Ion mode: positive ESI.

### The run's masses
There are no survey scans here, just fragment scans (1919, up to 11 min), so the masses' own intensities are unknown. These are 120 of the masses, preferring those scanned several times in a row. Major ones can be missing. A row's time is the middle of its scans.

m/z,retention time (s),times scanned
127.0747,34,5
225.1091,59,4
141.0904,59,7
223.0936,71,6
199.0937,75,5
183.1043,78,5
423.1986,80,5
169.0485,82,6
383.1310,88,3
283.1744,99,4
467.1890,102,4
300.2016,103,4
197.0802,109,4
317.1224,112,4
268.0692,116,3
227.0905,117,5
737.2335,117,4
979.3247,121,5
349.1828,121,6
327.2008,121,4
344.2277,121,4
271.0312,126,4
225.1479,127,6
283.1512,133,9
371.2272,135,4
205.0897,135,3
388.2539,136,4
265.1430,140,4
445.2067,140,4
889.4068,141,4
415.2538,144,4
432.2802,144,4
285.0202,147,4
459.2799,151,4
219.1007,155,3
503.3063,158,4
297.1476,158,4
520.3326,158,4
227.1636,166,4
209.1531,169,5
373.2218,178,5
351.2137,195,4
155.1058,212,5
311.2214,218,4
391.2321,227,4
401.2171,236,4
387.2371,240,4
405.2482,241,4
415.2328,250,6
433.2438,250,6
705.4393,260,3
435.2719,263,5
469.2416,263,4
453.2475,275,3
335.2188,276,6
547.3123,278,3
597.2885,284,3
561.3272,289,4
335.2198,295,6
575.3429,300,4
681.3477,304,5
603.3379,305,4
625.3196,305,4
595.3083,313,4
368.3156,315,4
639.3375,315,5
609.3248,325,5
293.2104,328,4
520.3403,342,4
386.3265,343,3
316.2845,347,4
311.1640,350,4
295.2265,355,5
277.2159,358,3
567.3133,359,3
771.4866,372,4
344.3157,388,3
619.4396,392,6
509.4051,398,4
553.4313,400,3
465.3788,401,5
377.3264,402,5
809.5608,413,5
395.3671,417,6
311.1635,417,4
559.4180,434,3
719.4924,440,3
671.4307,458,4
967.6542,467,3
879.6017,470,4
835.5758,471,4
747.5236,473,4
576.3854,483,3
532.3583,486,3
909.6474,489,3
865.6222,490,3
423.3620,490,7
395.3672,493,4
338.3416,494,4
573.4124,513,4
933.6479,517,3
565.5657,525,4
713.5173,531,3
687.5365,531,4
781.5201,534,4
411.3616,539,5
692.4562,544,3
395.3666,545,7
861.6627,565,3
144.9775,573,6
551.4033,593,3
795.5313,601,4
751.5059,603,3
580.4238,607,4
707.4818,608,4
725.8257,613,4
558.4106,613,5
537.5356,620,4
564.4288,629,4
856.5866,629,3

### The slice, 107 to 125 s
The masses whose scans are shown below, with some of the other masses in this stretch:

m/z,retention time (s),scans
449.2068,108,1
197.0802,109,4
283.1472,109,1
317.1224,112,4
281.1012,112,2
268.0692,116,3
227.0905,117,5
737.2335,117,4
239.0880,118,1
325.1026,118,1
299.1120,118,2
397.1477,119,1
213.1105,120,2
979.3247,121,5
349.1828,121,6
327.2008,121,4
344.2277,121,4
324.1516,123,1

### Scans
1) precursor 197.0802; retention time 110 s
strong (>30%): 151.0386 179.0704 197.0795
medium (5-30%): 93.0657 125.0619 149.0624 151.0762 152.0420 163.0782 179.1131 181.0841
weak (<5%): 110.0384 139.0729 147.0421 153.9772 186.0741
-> Ion formula C10H13O4+; adduct and structure open. A better scan would help confirm this.

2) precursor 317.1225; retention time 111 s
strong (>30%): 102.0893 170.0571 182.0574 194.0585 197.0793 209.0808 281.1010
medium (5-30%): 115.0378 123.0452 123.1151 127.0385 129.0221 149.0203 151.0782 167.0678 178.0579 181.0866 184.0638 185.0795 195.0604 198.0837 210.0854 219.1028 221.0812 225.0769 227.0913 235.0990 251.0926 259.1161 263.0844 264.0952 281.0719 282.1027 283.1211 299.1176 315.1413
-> Ion formula probably C14H21O8+. Possibly formed in the source.

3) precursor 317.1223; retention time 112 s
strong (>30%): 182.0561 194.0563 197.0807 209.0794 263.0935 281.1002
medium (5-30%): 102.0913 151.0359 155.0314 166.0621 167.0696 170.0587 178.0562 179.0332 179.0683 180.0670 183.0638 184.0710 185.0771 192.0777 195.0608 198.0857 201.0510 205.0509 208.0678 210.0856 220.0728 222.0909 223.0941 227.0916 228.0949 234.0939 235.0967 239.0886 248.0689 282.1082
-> Ion formula C14H21O8+; adduct and structure open. A better scan would help confirm this.
Peak assignments:
166.0621 = C9H10O3+•
167.0696 = C9H11O3+
182.0561 = C9H10O4+•
183.0638 = C9H11O4+
192.0777 = C11H12O3+•
194.0563 = C10H10O4+•
197.0807 = C10H13O4+
209.0794 = C11H13O4+
220.0728 = C12H12O4+•
281.1002 = C14H17O6+ (loss of 2 H2O)
282.1082 = C14H18O6+•

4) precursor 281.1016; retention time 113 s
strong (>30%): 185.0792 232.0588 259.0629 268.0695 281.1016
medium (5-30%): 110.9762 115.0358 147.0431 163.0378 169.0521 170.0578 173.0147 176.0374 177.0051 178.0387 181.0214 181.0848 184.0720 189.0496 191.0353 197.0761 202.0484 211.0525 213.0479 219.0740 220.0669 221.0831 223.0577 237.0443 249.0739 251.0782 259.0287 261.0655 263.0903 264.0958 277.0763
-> Ion formula C14H17O6+; adduct and structure open. A better scan would help confirm this. Much of the strong signal is not assigned to this ion.

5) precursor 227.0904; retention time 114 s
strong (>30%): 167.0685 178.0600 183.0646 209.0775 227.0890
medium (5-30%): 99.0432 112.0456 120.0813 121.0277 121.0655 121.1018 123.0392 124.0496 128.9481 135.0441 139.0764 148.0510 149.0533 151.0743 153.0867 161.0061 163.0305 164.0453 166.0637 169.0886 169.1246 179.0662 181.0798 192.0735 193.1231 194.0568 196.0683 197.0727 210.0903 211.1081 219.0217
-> Ion formula probably C11H15O5+.

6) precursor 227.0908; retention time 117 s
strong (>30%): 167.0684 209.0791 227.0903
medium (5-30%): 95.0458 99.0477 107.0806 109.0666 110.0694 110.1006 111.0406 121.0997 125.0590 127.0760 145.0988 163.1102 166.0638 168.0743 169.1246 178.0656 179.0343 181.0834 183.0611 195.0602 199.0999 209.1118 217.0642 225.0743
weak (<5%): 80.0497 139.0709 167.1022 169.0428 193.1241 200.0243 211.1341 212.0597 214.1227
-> Ion formula C11H15O5+; adduct and structure open. A better scan would help confirm this.

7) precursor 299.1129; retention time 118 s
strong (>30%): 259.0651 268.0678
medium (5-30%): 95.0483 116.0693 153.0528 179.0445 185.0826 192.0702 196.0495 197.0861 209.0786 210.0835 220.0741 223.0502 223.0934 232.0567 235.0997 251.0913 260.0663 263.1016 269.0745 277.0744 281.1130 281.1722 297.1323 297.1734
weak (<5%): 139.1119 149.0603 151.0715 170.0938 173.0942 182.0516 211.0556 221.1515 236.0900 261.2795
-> Ion formula probably C14H19O7+. Another ion of the same compound would help confirm this. Much of the strong signal is not assigned to this ion.

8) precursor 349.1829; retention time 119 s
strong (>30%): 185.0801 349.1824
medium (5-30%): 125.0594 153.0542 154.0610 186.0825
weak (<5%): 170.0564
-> Tentatively heptaethylene glycol, OCCOCCOCCOCCOCCOCCOCCO (C14H30O8, [M+Na]+). Another ion of the same compound would help confirm this.
Peak assignments:
125.0594 = C7H9O2+
153.0542 = C8H9O3+
185.0801 = C9H13O4+
349.1824 = C14H30NaO8+ precursor

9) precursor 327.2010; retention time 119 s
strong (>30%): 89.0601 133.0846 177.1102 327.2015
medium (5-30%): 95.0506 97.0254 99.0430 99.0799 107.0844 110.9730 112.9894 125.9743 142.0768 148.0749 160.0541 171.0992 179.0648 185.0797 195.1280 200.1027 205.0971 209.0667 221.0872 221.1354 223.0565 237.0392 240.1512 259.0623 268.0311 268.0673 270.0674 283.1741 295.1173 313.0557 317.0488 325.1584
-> Elutes with scan 8, and the two masses fit one molecule, C14H30O8, as [M+Na]+ there and [M+H]+ here. Tentatively heptaethylene glycol, OCCOCCOCCOCCOCCOCCOCCO (C14H30O8, [M+H]+).

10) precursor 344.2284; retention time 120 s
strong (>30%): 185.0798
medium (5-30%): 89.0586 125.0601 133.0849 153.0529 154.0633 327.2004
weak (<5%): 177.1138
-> Appears at about the same time as scan 8, and together they fit one molecule, C14H30O8, as [M+Na]+ there and [M+NH4]+ here. Tentatively heptaethylene glycol, OCCOCCOCCOCCOCCOCCOCCO (C14H30O8, [M+NH4]+). A better scan would help confirm this.
Peak assignments:
89.0586 = C4H9O2+
125.0601 = C7H9O2+
133.0849 = C6H13O3+
153.0529 = C8H9O3+
185.0798 = C9H13O4+
327.2004 = C14H31O8+ (loss of NH3)
Structure candidates for C14H30O8 [M+NH4]+, most likely first:
heptaethylene glycol, OCCOCCOCCOCCOCCOCCOCCO 0.54
something else 0.46

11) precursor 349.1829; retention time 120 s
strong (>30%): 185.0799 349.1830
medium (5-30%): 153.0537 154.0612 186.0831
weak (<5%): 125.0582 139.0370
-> Tentatively heptaethylene glycol, OCCOCCOCCOCCOCCOCCOCCO (C14H30O8, [M+Na]+). Another ion of the same compound would help confirm this.
Peak assignments:
125.0582 = C7H9O2+
153.0537 = C8H9O3+
154.0612 = C8H10O3+•
185.0799 = C9H13O4+
349.1830 = C14H30NaO8+ precursor

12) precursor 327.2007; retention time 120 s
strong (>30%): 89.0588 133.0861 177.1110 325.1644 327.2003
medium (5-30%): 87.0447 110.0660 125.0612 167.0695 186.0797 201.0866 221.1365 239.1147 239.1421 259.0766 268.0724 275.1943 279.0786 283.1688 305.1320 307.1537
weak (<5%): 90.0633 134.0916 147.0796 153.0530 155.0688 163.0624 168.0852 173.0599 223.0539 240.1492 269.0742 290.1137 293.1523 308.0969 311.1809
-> Elutes with scan 8, and the two masses fit one molecule, C14H30O8, as [M+Na]+ there and [M+H]+ here. Tentatively heptaethylene glycol, OCCOCCOCCOCCOCCOCCOCCO (C14H30O8, [M+H]+). Likely class: Organooxygen compounds. A better scan would help confirm this.
Peak assignments:
89.0588 = C4H9O2+
133.0861 = C6H13O3+
147.0796 = C10H11O+
153.0530 = C8H9O3+
155.0688 = C8H11O3+
167.0695 = C9H11O3+
177.1110 = C8H17O4+
221.1365 = C10H21O5+
327.2003 = C14H31O8+ precursor
Structure candidates for C14H30O8 [M+H]+, most likely first:
heptaethylene glycol, OCCOCCOCCOCCOCCOCCOCCO 0.54
something else 0.46

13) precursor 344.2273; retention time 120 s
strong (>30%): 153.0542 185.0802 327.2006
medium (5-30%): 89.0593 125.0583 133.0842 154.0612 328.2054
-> Comes out with scan 8, and the two masses fit one molecule, C14H30O8, as [M+Na]+ there and [M+NH4]+ here. [M+NH4]+ of C14H30O8, probably heptaethylene glycol, OCCOCCOCCOCCOCCOCCOCCO. Likely class: Organooxygen compounds.
Peak assignments:
89.0593 = C4H9O2+
125.0583 = C7H9O2+
153.0542 = C8H9O3+
154.0612 = C8H10O3+•
185.0802 = C9H13O4+
327.2006 = C14H31O8+ (loss of NH3)
Structure candidates for C14H30O8 [M+NH4]+, most likely first:
heptaethylene glycol, OCCOCCOCCOCCOCCOCCOCCO 0.90
something else 0.10

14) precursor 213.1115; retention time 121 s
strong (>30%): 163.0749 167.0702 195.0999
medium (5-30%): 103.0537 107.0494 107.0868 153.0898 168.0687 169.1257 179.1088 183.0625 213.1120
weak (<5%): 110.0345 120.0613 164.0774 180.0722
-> Tentatively 4-(3-hydroxypropyl)-2,6-dimethoxyphenol, COc1cc(CCCO)cc(OC)c1O (C11H16O4, [M+H]+). Likely class: Phenols.
Peak assignments:
103.0537 = C8H7+
107.0494 = C7H7O+
153.0898 = C9H13O2+ (loss of C2H4O2)
163.0749 = C10H11O2+
167.0702 = C9H11O3+ (loss of C2H6O)
195.0999 = C11H15O3+ (loss of H2O)
213.1120 = C11H17O4+ precursor
Structure candidates for C11H16O4 [M+H]+, most likely first:
4-(3-hydroxypropyl)-2,6-dimethoxyphenol, COc1cc(CCCO)cc(OC)c1O 0.55
something else 0.45

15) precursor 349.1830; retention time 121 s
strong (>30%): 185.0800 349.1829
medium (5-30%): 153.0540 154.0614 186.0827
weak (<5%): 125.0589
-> Comes out with scan 13, and the two masses fit one molecule, C14H30O8, as [M+NH4]+ there and [M+Na]+ here. Tentatively heptaethylene glycol, OCCOCCOCCOCCOCCOCCOCCO (C14H30O8, [M+Na]+). Another ion of the same compound would help confirm this.
Peak assignments:
125.0589 = C7H9O2+
153.0540 = C8H9O3+
185.0800 = C9H13O4+
349.1829 = C14H30NaO8+ precursor

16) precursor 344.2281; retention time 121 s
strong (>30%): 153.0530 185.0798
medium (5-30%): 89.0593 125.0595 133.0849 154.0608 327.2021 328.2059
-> Appears at about the same time as scan 8, and the two masses fit one molecule, C14H30O8, as [M+Na]+ there and [M+NH4]+ here. [M+NH4]+ of C14H30O8, probably heptaethylene glycol, OCCOCCOCCOCCOCCOCCOCCO. Likely class: Organooxygen compounds.
Peak assignments:
89.0593 = C4H9O2+
125.0595 = C7H9O2+
133.0849 = C6H13O3+
153.0530 = C8H9O3+
154.0608 = C8H10O3+•
185.0798 = C9H13O4+
Structure candidates for C14H30O8 [M+NH4]+, most likely first:
heptaethylene glycol, OCCOCCOCCOCCOCCOCCOCCO 0.89
something else 0.11

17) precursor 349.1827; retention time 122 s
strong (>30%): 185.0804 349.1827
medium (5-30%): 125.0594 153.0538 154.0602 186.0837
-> Comes out with scan 13, and together they fit one molecule, C14H30O8, as [M+NH4]+ there and [M+Na]+ here. Tentatively heptaethylene glycol, OCCOCCOCCOCCOCCOCCOCCO (C14H30O8, [M+Na]+). Another ion of the same compound would help confirm this.
Peak assignments:
125.0594 = C7H9O2+
153.0538 = C8H9O3+
185.0804 = C9H13O4+
349.1827 = C14H30NaO8+ precursor

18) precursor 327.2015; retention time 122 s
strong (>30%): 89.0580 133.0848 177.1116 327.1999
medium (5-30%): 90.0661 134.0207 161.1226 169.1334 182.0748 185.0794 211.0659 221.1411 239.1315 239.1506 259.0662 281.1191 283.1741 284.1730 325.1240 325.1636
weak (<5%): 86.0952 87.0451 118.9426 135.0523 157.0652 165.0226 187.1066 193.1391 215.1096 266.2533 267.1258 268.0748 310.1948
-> Comes out with scan 13, and the two masses fit one molecule, C14H30O8, as [M+NH4]+ there and [M+H]+ here. Tentatively heptaethylene glycol, OCCOCCOCCOCCOCCOCCOCCO (C14H30O8, [M+H]+). A better scan would help confirm this.
Peak assignments:
133.0848 = C6H13O3+
177.1116 = C8H17O4+
283.1741 = C12H27O7+ (loss of C2H4O)
327.1999 = C14H31O8+ precursor
Structure candidates for C14H30O8 [M+H]+, most likely first:
heptaethylene glycol, OCCOCCOCCOCCOCCOCCOCCO 0.57
something else 0.43

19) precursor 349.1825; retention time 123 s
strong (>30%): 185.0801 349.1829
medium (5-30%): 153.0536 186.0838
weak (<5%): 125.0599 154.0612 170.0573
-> Elutes with scan 13, and together they fit one molecule, C14H30O8, as [M+NH4]+ there and [M+Na]+ here. Tentatively heptaethylene glycol, OCCOCCOCCOCCOCCOCCOCCO (C14H30O8, [M+Na]+). Another ion of the same compound would help confirm this.
Peak assignments:
125.0599 = C7H9O2+
153.0536 = C8H9O3+
185.0801 = C9H13O4+
349.1829 = C14H30NaO8+ precursor

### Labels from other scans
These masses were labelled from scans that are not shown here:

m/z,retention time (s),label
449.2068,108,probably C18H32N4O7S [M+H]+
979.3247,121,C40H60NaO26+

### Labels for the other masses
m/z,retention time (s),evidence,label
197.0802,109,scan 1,probably C10H13O4+
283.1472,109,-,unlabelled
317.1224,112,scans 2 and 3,tentatively C14H21O8+
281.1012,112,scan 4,probably C14H17O6+ (the spectrum may be mixed)
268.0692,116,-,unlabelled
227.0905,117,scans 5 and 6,tentatively C11H15O5+
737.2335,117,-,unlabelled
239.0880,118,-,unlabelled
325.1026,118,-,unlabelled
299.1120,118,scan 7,tentatively C14H19O7+ (the spectrum may be mixed)
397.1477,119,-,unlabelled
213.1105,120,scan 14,"tentatively 4-(3-hydroxypropyl)-2,6-dimethoxyphenol, C11H16O4 [M+H]+"
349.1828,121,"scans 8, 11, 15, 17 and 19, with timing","probably [M+Na]+ of the molecule that gives 344.2277 (likely heptaethylene glycol), usually a lab contaminant"
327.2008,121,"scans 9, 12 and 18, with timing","probably [M+H]+ of the molecule that gives 344.2277 (likely heptaethylene glycol), usually a lab contaminant"
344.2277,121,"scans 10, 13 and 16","likely heptaethylene glycol, C14H30O8 [M+NH4]+, usually a lab contaminant"
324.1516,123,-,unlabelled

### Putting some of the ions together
- At 121 s, 3 masses probably come from one molecule, likely heptaethylene glycol (C14H30O8), usually a lab contaminant: 344.2277 [M+NH4]+, 327.2008 [M+H]+ and 349.1828 [M+Na]+.